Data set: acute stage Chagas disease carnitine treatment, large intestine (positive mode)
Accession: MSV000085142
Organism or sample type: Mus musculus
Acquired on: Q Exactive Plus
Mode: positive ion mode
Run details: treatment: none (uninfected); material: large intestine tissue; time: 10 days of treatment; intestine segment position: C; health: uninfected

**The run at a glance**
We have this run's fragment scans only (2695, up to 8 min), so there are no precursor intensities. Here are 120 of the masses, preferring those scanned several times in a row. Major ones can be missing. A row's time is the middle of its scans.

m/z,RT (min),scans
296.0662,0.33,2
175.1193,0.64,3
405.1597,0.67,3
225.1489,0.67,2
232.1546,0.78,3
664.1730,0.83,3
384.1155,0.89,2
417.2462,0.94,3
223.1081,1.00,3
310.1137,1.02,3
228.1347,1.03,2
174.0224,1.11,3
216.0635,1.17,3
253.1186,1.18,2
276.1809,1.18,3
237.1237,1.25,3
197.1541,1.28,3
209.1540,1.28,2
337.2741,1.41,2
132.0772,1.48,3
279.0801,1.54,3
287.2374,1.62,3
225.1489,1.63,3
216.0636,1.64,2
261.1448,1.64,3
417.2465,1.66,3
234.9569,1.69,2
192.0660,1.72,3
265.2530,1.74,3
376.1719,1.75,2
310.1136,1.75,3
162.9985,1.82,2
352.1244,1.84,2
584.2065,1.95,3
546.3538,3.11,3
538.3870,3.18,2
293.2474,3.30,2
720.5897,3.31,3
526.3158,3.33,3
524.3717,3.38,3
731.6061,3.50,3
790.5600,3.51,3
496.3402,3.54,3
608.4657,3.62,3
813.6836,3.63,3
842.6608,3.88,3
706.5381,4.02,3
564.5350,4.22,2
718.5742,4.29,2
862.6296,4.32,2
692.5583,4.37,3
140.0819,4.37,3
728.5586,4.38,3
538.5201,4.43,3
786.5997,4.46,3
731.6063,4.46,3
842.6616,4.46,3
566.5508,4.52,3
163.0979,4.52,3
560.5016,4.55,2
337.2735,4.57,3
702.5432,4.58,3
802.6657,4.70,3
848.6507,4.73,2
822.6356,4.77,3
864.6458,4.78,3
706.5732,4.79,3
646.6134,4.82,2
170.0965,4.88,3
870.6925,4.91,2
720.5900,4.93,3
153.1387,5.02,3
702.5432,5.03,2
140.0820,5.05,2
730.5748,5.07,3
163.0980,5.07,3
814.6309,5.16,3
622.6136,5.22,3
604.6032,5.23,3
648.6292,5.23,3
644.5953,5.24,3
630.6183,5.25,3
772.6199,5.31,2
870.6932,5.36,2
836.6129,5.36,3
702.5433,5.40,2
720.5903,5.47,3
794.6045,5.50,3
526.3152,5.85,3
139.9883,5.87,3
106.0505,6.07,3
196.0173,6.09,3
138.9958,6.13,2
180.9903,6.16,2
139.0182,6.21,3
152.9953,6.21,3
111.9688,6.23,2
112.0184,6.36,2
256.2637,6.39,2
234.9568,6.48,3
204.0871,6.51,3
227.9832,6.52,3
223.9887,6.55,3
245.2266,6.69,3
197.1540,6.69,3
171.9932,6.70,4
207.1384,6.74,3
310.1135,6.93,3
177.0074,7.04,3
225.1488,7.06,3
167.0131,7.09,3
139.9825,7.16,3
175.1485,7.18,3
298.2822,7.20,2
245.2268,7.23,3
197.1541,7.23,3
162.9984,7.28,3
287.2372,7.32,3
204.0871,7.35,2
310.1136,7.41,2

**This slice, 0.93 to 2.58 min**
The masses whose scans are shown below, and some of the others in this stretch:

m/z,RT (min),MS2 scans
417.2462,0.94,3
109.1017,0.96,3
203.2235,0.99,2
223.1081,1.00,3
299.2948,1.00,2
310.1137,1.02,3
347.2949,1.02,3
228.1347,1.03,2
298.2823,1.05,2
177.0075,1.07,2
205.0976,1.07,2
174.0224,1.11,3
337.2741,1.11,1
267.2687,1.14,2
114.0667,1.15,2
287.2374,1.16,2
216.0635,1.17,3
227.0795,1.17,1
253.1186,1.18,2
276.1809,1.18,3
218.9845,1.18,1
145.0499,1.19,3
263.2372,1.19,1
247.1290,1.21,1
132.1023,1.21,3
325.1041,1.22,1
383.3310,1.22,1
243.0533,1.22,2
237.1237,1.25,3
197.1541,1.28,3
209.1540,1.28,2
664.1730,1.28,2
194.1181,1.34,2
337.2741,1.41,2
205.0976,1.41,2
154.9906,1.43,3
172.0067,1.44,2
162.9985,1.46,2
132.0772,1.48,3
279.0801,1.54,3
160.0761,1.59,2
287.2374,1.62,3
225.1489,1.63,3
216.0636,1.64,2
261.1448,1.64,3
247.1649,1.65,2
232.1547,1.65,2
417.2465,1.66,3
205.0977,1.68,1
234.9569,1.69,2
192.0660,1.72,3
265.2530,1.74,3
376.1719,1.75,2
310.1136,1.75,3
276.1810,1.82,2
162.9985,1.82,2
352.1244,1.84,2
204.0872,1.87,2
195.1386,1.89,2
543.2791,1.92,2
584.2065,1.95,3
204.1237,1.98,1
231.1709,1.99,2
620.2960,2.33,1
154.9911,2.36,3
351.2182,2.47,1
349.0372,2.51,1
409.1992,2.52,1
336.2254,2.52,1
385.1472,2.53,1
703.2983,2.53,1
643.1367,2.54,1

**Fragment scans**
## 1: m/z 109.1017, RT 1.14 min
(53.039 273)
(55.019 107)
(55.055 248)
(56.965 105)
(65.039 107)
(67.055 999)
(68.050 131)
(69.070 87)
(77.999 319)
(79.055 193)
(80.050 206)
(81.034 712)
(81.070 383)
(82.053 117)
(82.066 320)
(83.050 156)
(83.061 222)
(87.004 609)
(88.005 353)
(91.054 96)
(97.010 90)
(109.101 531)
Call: Ion formula C8H13+; adduct and structure open. May be an in-source fragment.

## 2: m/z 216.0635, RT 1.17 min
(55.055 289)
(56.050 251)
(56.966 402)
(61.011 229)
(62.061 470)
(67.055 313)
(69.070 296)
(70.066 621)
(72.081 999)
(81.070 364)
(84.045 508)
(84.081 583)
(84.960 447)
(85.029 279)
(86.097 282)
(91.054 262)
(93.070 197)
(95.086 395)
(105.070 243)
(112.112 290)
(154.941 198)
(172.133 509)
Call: [M+H]+ of C5H14NO6P; best candidate, uncertain: glycerol-3-phosphoethanolamine, NCCOP(=O)(O)OCC(O)CO. The call may need more than this one scan.
Ranked candidates for C5H14NO6P [M+H]+: 59% glycerol-3-phosphoethanolamine, NCCOP(=O)(O)OCC(O)CO | 41% something else
Annotated peaks: m/z 55.055 C4H7+ | m/z 56.050 C3H6N+ | m/z 62.061 C2H8NO+ | m/z 67.055 C5H7+ | m/z 69.070 C5H9+ | m/z 70.066 C4H8N+ | m/z 72.081 C4H10N+ | m/z 84.045 C4H6NO+ | m/z 84.081 C5H10N+ | m/z 85.029 C4H5O2+ | m/z 86.097 C5H12N+

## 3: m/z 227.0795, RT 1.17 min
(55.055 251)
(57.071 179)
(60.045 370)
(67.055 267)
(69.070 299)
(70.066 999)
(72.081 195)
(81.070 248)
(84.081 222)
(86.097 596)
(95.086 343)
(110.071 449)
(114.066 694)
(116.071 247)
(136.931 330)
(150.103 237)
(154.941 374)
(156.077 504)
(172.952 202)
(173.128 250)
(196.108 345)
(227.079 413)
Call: Tentative composition C11H12N2NaO2+. The call may need more than this one scan.

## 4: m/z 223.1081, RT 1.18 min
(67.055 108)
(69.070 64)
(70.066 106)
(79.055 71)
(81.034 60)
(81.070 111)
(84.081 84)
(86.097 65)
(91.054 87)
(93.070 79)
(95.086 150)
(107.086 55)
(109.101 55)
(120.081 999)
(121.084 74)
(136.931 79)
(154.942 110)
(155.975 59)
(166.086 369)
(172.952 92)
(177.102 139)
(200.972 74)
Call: [M+H]+ of C11H14N2O3; probably Glycyl-phenylalanine, NCC(=O)NC(Cc1ccccc1)C(=O)O or a near isomer. Likely class: Carboxylic acids and derivatives.
Annotated peaks: m/z 67.055 C5H7+ | m/z 69.070 C5H9+ | m/z 70.066 C4H8N+ | m/z 79.055 C6H7+ | m/z 81.034 C5H5O+ | m/z 81.070 C6H9+ | m/z 84.081 C5H10N+ | m/z 86.097 C5H12N+ | m/z 91.054 C7H7+ | m/z 93.070 C7H9+ | m/z 95.086 C7H11+ | m/z 107.086 C8H11+ | m/z 109.101 C8H13+ | m/z 120.081 C8H10N+ | m/z 166.086 C9H12NO2+ loss of C2H3NO | m/z 177.102 C10H13N2O+ loss of CH2O2

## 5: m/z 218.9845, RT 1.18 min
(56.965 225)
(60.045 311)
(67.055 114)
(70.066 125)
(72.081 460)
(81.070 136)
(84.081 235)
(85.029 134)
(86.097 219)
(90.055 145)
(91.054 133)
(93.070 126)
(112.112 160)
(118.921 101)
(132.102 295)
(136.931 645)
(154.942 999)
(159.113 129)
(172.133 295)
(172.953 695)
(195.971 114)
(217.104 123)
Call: Likely inorganic or metal-containing ion. A better scan would help confirm this.

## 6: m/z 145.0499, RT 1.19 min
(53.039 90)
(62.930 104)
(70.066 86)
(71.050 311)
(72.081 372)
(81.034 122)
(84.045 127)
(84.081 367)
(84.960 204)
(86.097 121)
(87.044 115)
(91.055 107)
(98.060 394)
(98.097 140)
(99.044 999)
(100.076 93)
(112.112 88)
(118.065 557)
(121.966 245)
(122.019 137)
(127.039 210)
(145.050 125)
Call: Precursor loses H2O to 127.039, CH2O2 to 99.044, CH2O2 + H2O to 81.034, C2H2O3 to 71.050. Fragments with one fitting formula: 99.044 C5H7O2+, 91.055 C7H7+, 87.044 C4H7O2+, 84.045 C4H6NO+, 81.034 C5H5O+, 71.050 C4H7O+, 53.039 C4H5+. No formula scored well. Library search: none.

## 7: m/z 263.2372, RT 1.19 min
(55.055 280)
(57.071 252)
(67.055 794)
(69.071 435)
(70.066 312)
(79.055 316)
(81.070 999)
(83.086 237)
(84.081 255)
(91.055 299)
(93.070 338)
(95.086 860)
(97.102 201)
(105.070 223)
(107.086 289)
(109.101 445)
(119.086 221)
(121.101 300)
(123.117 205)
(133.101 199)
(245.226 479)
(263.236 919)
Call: Precursor loses H2O to 245.226. Fragments with one fitting formula: 133.101 C10H13+, 123.117 C9H15+, 121.101 C9H13+, 119.086 C9H11+, 109.101 C8H13+, 107.086 C8H11+, 105.070 C8H9+, 97.102 C7H13+, 95.086 C7H11+, 93.070 C7H9+, 91.055 C7H7+, 83.086 C6H11+, 81.070 C6H9+, 79.055 C6H7+, 69.071 C5H9+, 67.055 C5H7+, 57.071 C4H9+, 55.055 C4H7+. No formula scored well. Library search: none.

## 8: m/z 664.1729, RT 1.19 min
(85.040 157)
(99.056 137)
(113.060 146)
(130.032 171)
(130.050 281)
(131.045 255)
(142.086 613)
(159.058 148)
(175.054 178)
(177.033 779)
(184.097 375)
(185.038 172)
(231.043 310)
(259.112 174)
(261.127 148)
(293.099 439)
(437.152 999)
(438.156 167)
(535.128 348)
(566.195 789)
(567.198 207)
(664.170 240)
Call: Fragments with one fitting formula: 130.050 C5H8NO3+, 113.060 C6H9O2+, 99.056 C4H7N2O+, 85.040 C3H5N2O+. No formula scored well. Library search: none.

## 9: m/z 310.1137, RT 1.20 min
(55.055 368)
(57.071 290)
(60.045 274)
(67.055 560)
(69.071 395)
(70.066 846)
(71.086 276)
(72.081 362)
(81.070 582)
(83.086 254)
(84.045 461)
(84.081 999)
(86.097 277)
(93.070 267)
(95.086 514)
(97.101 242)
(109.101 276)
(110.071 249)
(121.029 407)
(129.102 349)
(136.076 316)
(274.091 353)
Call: [M+H]+ of C11H19NO9; best candidate, uncertain: N-acetylneuraminate, CC(=O)NC1C(O)CC(O)(C(=O)O)OC1C(O)C(O)CO.
Ranked candidates for C11H19NO9 [M+H]+: 67% N-acetylneuraminate, CC(=O)NC1C(O)CC(O)(C(=O)O)OC1C(O)C(O)CO | 9% Aceneuramic acid, CC(=O)NC(C(O)CC(=O)C(=O)O)C(O)C(O)C(O)CO | 24% something else
Annotated peaks: m/z 55.055 C4H7+ | m/z 57.071 C4H9+ | m/z 60.045 C2H6NO+ | m/z 67.055 C5H7+ | m/z 69.071 C5H9+ | m/z 70.066 C4H8N+ | m/z 71.086 C5H11+ | m/z 72.081 C4H10N+ | m/z 81.070 C6H9+ | m/z 83.086 C6H11+ | m/z 84.045 C4H6NO+ | m/z 84.081 C5H10N+ | m/z 86.097 C5H12N+ | m/z 93.070 C7H9+ | m/z 95.086 C7H11+ | m/z 97.101 C7H13+ | m/z 109.101 C8H13+ | m/z 121.029 C7H5O2+ | m/z 136.076 C8H10NO+

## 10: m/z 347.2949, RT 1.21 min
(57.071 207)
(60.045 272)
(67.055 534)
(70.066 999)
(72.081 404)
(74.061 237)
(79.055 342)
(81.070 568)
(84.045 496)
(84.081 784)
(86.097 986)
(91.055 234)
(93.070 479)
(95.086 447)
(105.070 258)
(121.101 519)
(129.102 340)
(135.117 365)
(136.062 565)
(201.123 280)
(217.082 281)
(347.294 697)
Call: Fragments with one fitting formula: 135.117 C10H15+, 121.101 C9H13+, 105.070 C8H9+, 95.086 C7H11+, 93.070 C7H9+, 91.055 C7H7+, 86.097 C5H12N+, 84.081 C5H10N+, 84.045 C4H6NO+, 81.070 C6H9+, 79.055 C6H7+, 74.061 C3H8NO+, 72.081 C4H10N+, 70.066 C4H8N+, 67.055 C5H7+, 60.045 C2H6NO+, 57.071 C4H9+. No formula scored well. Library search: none.

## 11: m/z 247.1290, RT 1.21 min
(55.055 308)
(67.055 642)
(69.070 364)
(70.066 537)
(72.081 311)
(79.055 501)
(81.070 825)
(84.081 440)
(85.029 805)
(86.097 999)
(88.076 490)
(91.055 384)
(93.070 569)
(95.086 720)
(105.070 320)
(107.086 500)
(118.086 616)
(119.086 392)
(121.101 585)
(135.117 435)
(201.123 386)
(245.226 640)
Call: Likely formula C10H18N2O5 ([M+H]+, ion C10H19N2O5+). A better scan would help confirm this.
Ranked candidates for C10H18N2O5 [M+H]+: 7% aspartylleucine, CC(C)CC(NC(=O)C(N)CC(=O)O)C(=O)O | 6% beta-Aspartylleucine, CC(C)CC(NC(=O)CC(N)C(=O)O)C(=O)O | 5% Asp-Ile, CCC(C)C(NC(=O)C(N)CC(=O)O)C(=O)O | 4% Leu-Asp, CC(C)CC(N)C(=O)NC(CC(=O)O)C(=O)O | 4% beta-Asp-Ile, CCC(C)C(NC(=O)CC(N)C(=O)O)C(=O)O | 74% something else
Annotated peaks: m/z 55.055 C4H7+ | m/z 67.055 C5H7+ | m/z 69.070 C5H9+ | m/z 70.066 C4H8N+ | m/z 72.081 C4H10N+ | m/z 79.055 C6H7+ | m/z 81.070 C6H9+ | m/z 84.081 C5H10N+ | m/z 85.029 C4H5O2+ | m/z 86.097 C5H12N+ | m/z 88.076 C4H10NO+ | m/z 91.055 C7H7+ | m/z 93.070 C7H9+ | m/z 95.086 C7H11+ | m/z 105.070 C8H9+ | m/z 107.086 C8H11+ | m/z 118.086 C5H12NO2+ | m/z 119.086 C9H11+ | m/z 121.101 C9H13+

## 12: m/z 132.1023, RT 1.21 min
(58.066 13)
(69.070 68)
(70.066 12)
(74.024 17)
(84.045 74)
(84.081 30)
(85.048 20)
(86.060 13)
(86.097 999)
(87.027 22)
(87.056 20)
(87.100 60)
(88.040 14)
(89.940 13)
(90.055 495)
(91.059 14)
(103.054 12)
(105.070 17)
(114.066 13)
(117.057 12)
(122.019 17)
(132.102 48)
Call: [M+H]+ of C6H13NO2; a weak lead is Leucine, CC(C)CC(N)C(=O)O or something close to it. Likely class: Carboxylic acids and derivatives.
Annotated peaks: m/z 69.070 C5H9+ loss of CH5NO2 | m/z 84.045 C4H6NO+ | m/z 86.097 C5H12N+ loss of CH2O2 | m/z 90.055 C3H8NO2+ loss of C3H6 | m/z 132.102 precursor

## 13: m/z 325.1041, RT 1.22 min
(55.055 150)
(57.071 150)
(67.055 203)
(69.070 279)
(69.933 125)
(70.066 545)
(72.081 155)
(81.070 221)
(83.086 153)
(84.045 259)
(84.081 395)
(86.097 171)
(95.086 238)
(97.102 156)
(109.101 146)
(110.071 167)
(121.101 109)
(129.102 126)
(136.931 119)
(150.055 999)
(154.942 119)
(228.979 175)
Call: Fragments with one fitting formula: 121.101 C9H13+, 110.071 C5H8N3+, 109.101 C8H13+, 97.102 C7H13+, 95.086 C7H11+, 86.097 C5H12N+, 84.081 C5H10N+, 84.045 C4H6NO+, 83.086 C6H11+, 81.070 C6H9+, 72.081 C4H10N+, 70.066 C4H8N+, 69.070 C5H9+, 67.055 C5H7+, 57.071 C4H9+, 55.055 C4H7+. Candidate ion formulas, none certain: C15H21N2O2S2+ 0.20; C14H17N2O7+ 0.12; C15H13N6O3+ 0.10. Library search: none.

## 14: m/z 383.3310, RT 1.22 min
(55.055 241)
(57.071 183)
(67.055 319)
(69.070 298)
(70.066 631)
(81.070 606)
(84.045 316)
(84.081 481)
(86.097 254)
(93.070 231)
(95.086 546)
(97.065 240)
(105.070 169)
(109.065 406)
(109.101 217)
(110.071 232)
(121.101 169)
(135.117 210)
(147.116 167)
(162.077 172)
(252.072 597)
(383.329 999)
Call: Fragments with one fitting formula: 135.117 C10H15+, 121.101 C9H13+, 110.071 C5H8N3+, 109.101 C8H13+, 109.065 C7H9O+, 105.070 C8H9+, 97.065 C6H9O+, 95.086 C7H11+, 93.070 C7H9+, 86.097 C5H12N+, 84.081 C5H10N+, 84.045 C4H6NO+, 81.070 C6H9+, 70.066 C4H8N+, 69.070 C5H9+, 67.055 C5H7+, 57.071 C4H9+, 55.055 C4H7+. No formula scored well. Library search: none.

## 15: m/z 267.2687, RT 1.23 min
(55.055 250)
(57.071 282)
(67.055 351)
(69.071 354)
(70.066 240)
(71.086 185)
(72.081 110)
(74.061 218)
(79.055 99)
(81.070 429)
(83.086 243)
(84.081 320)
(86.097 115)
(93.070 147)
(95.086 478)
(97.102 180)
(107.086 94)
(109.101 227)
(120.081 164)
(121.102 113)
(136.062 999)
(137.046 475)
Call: Fragments with one fitting formula: 109.101 C8H13+, 97.102 C7H13+, 95.086 C7H11+, 83.086 C6H11+, 81.070 C6H9+, 71.086 C5H11+, 69.071 C5H9+, 67.055 C5H7+, 57.071 C4H9+, 55.055 C4H7+. No formula scored well. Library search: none.

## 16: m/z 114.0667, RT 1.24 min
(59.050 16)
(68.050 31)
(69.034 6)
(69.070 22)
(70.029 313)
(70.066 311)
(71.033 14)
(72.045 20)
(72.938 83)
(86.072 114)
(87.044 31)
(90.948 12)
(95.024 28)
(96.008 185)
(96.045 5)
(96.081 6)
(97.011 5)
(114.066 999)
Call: [M+H]+ of C4H7N3O; probably Creatinine, CN1CC(=O)NC1=N or a near isomer.

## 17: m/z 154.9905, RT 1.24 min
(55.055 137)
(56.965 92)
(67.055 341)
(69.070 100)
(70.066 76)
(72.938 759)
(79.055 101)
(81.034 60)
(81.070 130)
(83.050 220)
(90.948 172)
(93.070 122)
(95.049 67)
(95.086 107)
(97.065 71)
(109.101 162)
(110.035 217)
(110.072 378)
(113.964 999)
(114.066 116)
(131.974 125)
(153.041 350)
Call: Reads as iron adduct ion (FeC4H7N2O+).

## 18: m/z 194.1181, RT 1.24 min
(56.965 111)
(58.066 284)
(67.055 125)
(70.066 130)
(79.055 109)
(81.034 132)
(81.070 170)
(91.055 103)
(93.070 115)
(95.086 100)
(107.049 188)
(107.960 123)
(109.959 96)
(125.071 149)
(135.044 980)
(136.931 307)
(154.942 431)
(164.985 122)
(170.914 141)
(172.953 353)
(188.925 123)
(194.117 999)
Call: Likely formula C11H15NO2 ([M+H]+, ion C11H16NO2+).
Annotated peaks: m/z 58.066 C3H8N+ | m/z 67.055 C5H7+ | m/z 70.066 C4H8N+ | m/z 79.055 C6H7+ | m/z 81.034 C5H5O+ | m/z 81.070 C6H9+ | m/z 91.055 C7H7+ | m/z 93.070 C7H9+ | m/z 95.086 C7H11+ loss of C4H5NO2 | m/z 107.049 C7H7O+ loss of C4H9NO | m/z 135.044 C8H7O2+ loss of C3H9N | m/z 194.117 precursor

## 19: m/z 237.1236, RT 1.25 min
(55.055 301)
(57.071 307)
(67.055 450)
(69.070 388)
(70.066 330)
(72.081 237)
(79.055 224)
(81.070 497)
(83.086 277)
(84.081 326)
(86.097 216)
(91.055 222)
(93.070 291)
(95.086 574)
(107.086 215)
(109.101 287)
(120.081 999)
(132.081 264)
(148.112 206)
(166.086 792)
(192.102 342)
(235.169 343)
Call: Tentative composition C12H17N2O3+.
Ranked candidates for C12H16N2O3 [M+H]+: 38% Cyclobarbital, CCC1(C2=CCCCC2)C(=O)NC(=O)NC1=O | 12% Hexobarbital, CN1C(=O)NC(=O)C(C)(C2=CCCCC2)C1=O | 50% something else
Annotated peaks: m/z 55.055 C4H7+ | m/z 57.071 C4H9+ | m/z 67.055 C5H7+ | m/z 69.070 C5H9+ | m/z 70.066 C4H8N+ | m/z 72.081 C4H10N+ | m/z 79.055 C6H7+ | m/z 81.070 C6H9+ | m/z 83.086 C6H11+ | m/z 84.081 C5H10N+ | m/z 86.097 C5H12N+ | m/z 91.055 C7H7+ | m/z 93.070 C7H9+ | m/z 95.086 C7H11+ | m/z 107.086 C8H11+ | m/z 109.101 C8H13+ | m/z 120.081 C8H10N+ | m/z 132.081 C9H10N+ | m/z 148.112 C10H14N+ loss of C2H3NO3 | m/z 166.086 C9H12NO2+ loss of C3H5NO | m/z 192.102 C11H14NO2+ loss of CH3NO

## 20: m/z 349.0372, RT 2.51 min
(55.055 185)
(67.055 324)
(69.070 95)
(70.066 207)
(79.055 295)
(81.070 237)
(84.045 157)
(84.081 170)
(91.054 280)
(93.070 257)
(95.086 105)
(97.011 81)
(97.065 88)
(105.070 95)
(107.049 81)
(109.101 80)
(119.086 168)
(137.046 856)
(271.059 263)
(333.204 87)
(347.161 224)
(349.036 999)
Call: [M+K]+ of C12H14N4O4S, probably Sulfadimethoxine, COc1cc(NS(=O)(=O)c2ccc(N)cc2)nc(OC)n1. A better scan would help confirm this.
Ranked candidates for C12H14N4O4S [M+K]+: 76% Sulfadimethoxine, COc1cc(NS(=O)(=O)c2ccc(N)cc2)nc(OC)n1 | 24% something else
Annotated peaks: m/z 55.055 C4H7+ | m/z 67.055 C5H7+ | m/z 69.070 C5H9+ | m/z 70.066 C4H8N+ | m/z 79.055 C6H7+ | m/z 81.070 C6H9+ | m/z 84.045 C4H6NO+ | m/z 84.081 C5H10N+ | m/z 91.054 C7H7+ | m/z 93.070 C7H9+ | m/z 95.086 C7H11+ | m/z 97.011 C5H5S+ | m/z 97.065 C6H9O+ | m/z 105.070 C8H9+ | m/z 107.049 C7H7O+ | m/z 109.101 C8H13+ | m/z 119.086 C9H11+ | m/z 137.046 C5H5N4O+ | m/z 271.059 C11H12KN4O2+ loss of CH2O2S | m/z 349.036 precursor

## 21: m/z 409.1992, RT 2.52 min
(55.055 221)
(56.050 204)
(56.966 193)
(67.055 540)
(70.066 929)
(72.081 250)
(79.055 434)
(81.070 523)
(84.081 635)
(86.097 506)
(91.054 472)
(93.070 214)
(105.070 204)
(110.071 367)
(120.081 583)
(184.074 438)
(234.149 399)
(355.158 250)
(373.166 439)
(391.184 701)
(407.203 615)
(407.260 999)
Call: Fragments with one fitting formula: 120.081 C8H10N+, 110.071 C5H8N3+, 105.070 C8H9+, 93.070 C7H9+, 91.054 C7H7+, 86.097 C5H12N+, 84.081 C5H10N+, 81.070 C6H9+, 79.055 C6H7+, 72.081 C4H10N+, 70.066 C4H8N+, 67.055 C5H7+, 56.050 C3H6N+, 55.055 C4H7+. No formula scored well. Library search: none.

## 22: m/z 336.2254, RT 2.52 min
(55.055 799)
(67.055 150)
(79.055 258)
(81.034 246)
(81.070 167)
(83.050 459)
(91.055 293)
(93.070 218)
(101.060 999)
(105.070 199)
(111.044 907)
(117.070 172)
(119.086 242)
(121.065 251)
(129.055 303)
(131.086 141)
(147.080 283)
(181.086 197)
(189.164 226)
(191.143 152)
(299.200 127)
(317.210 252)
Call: Tentative composition C20H31O4+. What was isolated is the M+1 isotope of that ion.

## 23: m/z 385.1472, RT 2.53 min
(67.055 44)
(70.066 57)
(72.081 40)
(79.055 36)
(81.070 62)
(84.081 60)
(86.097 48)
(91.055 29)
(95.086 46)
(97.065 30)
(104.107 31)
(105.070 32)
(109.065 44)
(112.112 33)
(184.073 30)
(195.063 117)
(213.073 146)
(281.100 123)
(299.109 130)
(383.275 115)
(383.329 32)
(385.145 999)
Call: Fragments with one fitting formula: 112.112 C7H14N+, 105.070 C8H9+, 104.107 C5H14NO+, 97.065 C6H9O+, 95.086 C7H11+, 91.055 C7H7+, 86.097 C5H12N+, 84.081 C5H10N+, 81.070 C6H9+, 79.055 C6H7+, 72.081 C4H10N+, 70.066 C4H8N+, 67.055 C5H7+. No formula scored well. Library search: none.

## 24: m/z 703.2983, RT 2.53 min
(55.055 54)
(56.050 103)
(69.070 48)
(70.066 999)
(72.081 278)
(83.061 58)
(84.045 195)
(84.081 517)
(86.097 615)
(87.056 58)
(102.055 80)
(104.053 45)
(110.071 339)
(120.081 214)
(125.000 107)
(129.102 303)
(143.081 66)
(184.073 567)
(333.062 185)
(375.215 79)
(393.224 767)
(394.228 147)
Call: Fragments with one fitting formula: 143.081 C6H11N2O2+, 120.081 C8H10N+, 110.071 C5H8N3+, 102.055 C4H8NO2+, 87.056 C3H7N2O+, 86.097 C5H12N+, 84.081 C5H10N+, 84.045 C4H6NO+, 83.061 C4H7N2+, 72.081 C4H10N+, 70.066 C4H8N+, 56.050 C3H6N+, 55.055 C4H7+. No formula scored well. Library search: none.

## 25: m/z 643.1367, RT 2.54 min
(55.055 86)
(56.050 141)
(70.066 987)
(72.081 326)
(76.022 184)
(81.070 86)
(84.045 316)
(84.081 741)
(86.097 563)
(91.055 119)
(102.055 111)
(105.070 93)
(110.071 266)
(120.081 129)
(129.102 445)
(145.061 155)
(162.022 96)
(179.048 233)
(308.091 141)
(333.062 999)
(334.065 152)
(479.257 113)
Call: Comes out with scan 20, and together they fit one molecule, C12H14N4O4S, as [M+K]+ there and [2M+Na]+ here. From this scan alone: Fragments with one fitting formula: 145.061 C5H9N2O3+, 120.081 C8H10N+, 110.071 C5H8N3+, 105.070 C8H9+, 102.055 C4H8NO2+, 91.055 C7H7+, 86.097 C5H12N+, 84.081 C5H10N+, 84.045 C4H6NO+, 81.070 C6H9+, 72.081 C4H10N+, 70.066 C4H8N+, 56.050 C3H6N+, 55.055 C4H7+. No formula scored well. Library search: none.

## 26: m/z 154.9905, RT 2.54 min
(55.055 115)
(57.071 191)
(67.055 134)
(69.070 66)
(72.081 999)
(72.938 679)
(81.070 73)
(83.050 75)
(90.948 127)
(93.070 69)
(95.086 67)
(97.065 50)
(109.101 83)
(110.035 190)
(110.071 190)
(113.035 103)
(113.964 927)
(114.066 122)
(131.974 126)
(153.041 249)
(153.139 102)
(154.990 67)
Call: Reads as iron adduct ion (FeC4H7N2O+).

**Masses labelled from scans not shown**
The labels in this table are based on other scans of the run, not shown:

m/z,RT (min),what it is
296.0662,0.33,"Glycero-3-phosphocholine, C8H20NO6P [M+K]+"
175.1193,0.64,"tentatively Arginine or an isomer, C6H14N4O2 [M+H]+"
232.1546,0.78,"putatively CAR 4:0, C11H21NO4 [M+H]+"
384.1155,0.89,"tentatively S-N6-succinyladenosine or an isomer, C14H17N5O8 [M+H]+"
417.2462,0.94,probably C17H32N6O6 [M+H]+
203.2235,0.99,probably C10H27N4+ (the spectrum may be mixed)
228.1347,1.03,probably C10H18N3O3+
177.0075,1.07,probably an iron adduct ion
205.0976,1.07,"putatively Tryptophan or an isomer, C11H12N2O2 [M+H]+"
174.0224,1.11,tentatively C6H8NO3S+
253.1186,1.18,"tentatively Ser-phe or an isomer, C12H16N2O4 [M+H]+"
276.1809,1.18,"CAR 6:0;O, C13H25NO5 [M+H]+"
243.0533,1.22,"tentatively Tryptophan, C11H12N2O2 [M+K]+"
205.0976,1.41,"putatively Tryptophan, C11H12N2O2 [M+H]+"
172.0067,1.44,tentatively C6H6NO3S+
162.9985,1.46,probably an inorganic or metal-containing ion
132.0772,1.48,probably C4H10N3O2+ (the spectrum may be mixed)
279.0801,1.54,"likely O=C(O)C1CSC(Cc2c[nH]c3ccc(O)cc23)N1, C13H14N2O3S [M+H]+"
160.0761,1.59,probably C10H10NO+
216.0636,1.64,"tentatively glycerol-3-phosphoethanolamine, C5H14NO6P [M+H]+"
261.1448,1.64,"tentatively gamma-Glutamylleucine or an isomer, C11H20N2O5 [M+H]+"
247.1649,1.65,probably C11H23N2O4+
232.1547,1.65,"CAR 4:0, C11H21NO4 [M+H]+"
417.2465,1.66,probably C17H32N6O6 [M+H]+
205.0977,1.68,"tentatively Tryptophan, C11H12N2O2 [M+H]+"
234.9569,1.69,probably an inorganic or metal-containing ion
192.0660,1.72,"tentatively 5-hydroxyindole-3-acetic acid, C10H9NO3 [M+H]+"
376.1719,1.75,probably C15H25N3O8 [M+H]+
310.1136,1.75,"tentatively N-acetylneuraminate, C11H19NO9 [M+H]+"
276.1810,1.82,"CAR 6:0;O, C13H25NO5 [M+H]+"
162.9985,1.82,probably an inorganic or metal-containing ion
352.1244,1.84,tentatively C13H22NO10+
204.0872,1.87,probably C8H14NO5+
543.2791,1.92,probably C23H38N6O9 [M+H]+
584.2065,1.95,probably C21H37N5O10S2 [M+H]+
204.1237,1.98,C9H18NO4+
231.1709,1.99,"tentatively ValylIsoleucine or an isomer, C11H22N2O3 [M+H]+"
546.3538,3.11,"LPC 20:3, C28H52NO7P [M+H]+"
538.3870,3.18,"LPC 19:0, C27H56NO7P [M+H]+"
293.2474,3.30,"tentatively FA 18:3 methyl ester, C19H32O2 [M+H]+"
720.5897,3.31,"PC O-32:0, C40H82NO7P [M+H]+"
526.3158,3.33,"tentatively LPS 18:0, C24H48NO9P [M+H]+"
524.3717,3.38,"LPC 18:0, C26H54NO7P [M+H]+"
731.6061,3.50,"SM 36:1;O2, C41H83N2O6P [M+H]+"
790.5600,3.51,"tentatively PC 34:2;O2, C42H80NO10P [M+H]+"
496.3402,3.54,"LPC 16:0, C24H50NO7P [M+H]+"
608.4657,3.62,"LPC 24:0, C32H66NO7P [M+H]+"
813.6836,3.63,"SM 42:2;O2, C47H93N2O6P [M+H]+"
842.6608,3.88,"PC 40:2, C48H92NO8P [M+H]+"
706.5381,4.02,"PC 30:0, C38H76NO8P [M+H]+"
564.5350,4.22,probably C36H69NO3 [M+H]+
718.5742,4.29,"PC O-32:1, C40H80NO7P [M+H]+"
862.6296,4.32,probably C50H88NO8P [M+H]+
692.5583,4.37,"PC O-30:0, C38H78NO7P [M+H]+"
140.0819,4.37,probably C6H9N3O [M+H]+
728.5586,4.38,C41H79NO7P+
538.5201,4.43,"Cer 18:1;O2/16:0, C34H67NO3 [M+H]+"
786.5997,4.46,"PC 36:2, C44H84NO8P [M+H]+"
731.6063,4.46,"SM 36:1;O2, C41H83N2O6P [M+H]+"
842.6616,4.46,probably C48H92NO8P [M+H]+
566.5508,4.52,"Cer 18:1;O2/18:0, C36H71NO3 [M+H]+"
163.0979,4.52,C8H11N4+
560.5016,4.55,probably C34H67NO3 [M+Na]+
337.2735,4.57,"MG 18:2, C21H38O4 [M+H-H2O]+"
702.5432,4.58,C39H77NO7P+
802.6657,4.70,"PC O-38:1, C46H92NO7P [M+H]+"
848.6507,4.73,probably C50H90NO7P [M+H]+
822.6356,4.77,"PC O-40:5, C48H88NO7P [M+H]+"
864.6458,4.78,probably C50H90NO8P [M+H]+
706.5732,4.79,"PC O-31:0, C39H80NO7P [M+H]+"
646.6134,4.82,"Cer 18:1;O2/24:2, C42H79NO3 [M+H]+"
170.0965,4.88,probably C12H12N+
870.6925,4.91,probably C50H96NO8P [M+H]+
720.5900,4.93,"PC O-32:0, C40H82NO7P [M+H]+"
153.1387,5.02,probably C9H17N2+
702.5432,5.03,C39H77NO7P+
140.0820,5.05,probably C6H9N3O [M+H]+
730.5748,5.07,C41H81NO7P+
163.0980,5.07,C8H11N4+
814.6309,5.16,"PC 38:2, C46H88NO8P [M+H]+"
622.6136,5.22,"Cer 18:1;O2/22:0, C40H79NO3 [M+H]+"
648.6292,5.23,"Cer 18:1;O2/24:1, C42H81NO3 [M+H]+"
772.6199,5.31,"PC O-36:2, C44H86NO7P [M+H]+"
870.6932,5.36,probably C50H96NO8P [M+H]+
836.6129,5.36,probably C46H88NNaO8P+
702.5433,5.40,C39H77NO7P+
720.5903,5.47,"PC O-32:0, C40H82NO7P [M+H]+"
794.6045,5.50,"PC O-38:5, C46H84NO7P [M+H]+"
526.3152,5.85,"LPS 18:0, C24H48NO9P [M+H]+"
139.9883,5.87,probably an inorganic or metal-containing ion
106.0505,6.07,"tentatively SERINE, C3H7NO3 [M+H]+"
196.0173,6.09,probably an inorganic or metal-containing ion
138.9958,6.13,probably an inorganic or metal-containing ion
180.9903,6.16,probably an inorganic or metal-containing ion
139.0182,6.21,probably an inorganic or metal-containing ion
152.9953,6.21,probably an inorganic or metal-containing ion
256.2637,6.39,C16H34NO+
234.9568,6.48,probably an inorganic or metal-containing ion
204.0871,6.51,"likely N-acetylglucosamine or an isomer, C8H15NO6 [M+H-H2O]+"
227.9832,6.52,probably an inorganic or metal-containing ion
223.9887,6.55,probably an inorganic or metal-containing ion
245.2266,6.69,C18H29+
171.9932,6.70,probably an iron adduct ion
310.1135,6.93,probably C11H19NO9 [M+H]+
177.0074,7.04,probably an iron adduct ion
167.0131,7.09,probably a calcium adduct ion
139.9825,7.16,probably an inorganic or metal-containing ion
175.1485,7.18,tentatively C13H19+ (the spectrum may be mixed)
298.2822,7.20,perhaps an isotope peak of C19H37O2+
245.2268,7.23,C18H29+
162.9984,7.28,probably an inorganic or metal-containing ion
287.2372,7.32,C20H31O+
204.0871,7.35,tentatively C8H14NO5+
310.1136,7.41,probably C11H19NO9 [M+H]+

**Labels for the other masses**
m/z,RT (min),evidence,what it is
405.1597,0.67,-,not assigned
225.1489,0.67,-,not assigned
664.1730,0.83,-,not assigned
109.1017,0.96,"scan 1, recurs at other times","probably C8H13+ (perhaps background, or a peak's tail)"
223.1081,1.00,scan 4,"likely Glycyl-phenylalanine or an isomer, C11H14N2O3 [M+H]+"
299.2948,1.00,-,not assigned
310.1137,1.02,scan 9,"tentatively N-acetylneuraminate, C11H19NO9 [M+H]+"
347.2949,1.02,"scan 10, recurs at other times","not assigned (perhaps background, or a peak's tail)"
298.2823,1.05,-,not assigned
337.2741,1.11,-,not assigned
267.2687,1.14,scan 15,not assigned
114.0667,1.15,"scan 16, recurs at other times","likely Creatinine or an isomer, C4H7N3O [M+H]+ (perhaps background, or a peak's tail)"
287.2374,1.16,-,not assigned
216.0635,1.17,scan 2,"tentatively glycerol-3-phosphoethanolamine, C5H14NO6P [M+H]+"
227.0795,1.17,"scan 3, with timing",probably [M+Na]+ of the molecule that gives 243.0533 (tentatively Tryptophan)
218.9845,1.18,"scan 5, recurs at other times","probably an inorganic or metal-containing ion (perhaps background, or a peak's tail)"
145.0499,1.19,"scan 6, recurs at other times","not assigned (perhaps background, or a peak's tail)"
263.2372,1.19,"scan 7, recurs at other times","not assigned (perhaps background, or a peak's tail)"
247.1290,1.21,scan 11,probably C10H18N2O5 [M+H]+
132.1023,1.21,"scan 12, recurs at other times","tentatively Leucine or an isomer, C6H13NO2 [M+H]+ (perhaps background, or a peak's tail)"
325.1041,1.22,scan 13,not assigned
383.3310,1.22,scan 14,not assigned
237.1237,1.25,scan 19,tentatively C12H17N2O3+
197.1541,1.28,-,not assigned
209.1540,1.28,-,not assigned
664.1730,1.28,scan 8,not assigned
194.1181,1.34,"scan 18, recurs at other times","probably C11H15NO2 [M+H]+ (perhaps background, or a peak's tail)"
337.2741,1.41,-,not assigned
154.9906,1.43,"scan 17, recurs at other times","probably an iron adduct ion (perhaps background, or a peak's tail)"
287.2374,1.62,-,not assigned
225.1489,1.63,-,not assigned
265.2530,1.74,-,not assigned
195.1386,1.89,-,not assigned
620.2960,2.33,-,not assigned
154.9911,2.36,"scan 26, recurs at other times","probably an iron adduct ion (perhaps background, or a peak's tail)"
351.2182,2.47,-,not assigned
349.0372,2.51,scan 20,"likely Sulfadimethoxine, C12H14N4O4S [M+K]+, often an added standard"
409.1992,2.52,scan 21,not assigned
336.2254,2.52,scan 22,perhaps an isotope peak of C20H31O4+
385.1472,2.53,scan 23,not assigned
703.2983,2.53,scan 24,not assigned
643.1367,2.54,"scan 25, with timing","probably [2M+Na]+ of the molecule that gives 349.0372 (likely Sulfadimethoxine), often an added standard"
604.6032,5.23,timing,probably [M+H-H2O]+ of the molecule that gives 622.6136 (Cer 18:1;O2/22:0)
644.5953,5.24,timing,probably [M+Na]+ of the molecule that gives 622.6136 (Cer 18:1;O2/22:0)
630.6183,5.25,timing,probably [M+H-H2O]+ of the molecule that gives 648.6292 (Cer 18:1;O2/24:1)
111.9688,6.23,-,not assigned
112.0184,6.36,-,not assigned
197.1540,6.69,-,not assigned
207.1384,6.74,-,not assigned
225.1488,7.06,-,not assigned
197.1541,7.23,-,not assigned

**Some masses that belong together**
- At 1.22 min, 2 masses probably come from one molecule, tentatively Tryptophan (C11H12N2O2): 243.0533 [M+K]+ and 227.0795 [M+Na]+.
- At 2.51 min, 2 masses probably come from one molecule, likely Sulfadimethoxine (C12H14N4O4S), often an added standard: 349.0372 [M+K]+ and 643.1367 [2M+Na]+.
- At 5.22 min, 3 masses probably come from one molecule, Cer 18:1;O2/22:0 (C40H79NO3): 622.6136 [M+H]+, 644.5953 [M+Na]+ and 604.6032 [M+H-H2O]+.
- At 5.23 min, 2 masses probably come from one molecule, Cer 18:1;O2/24:1 (C42H81NO3): 648.6292 [M+H]+ and 630.6183 [M+H-H2O]+.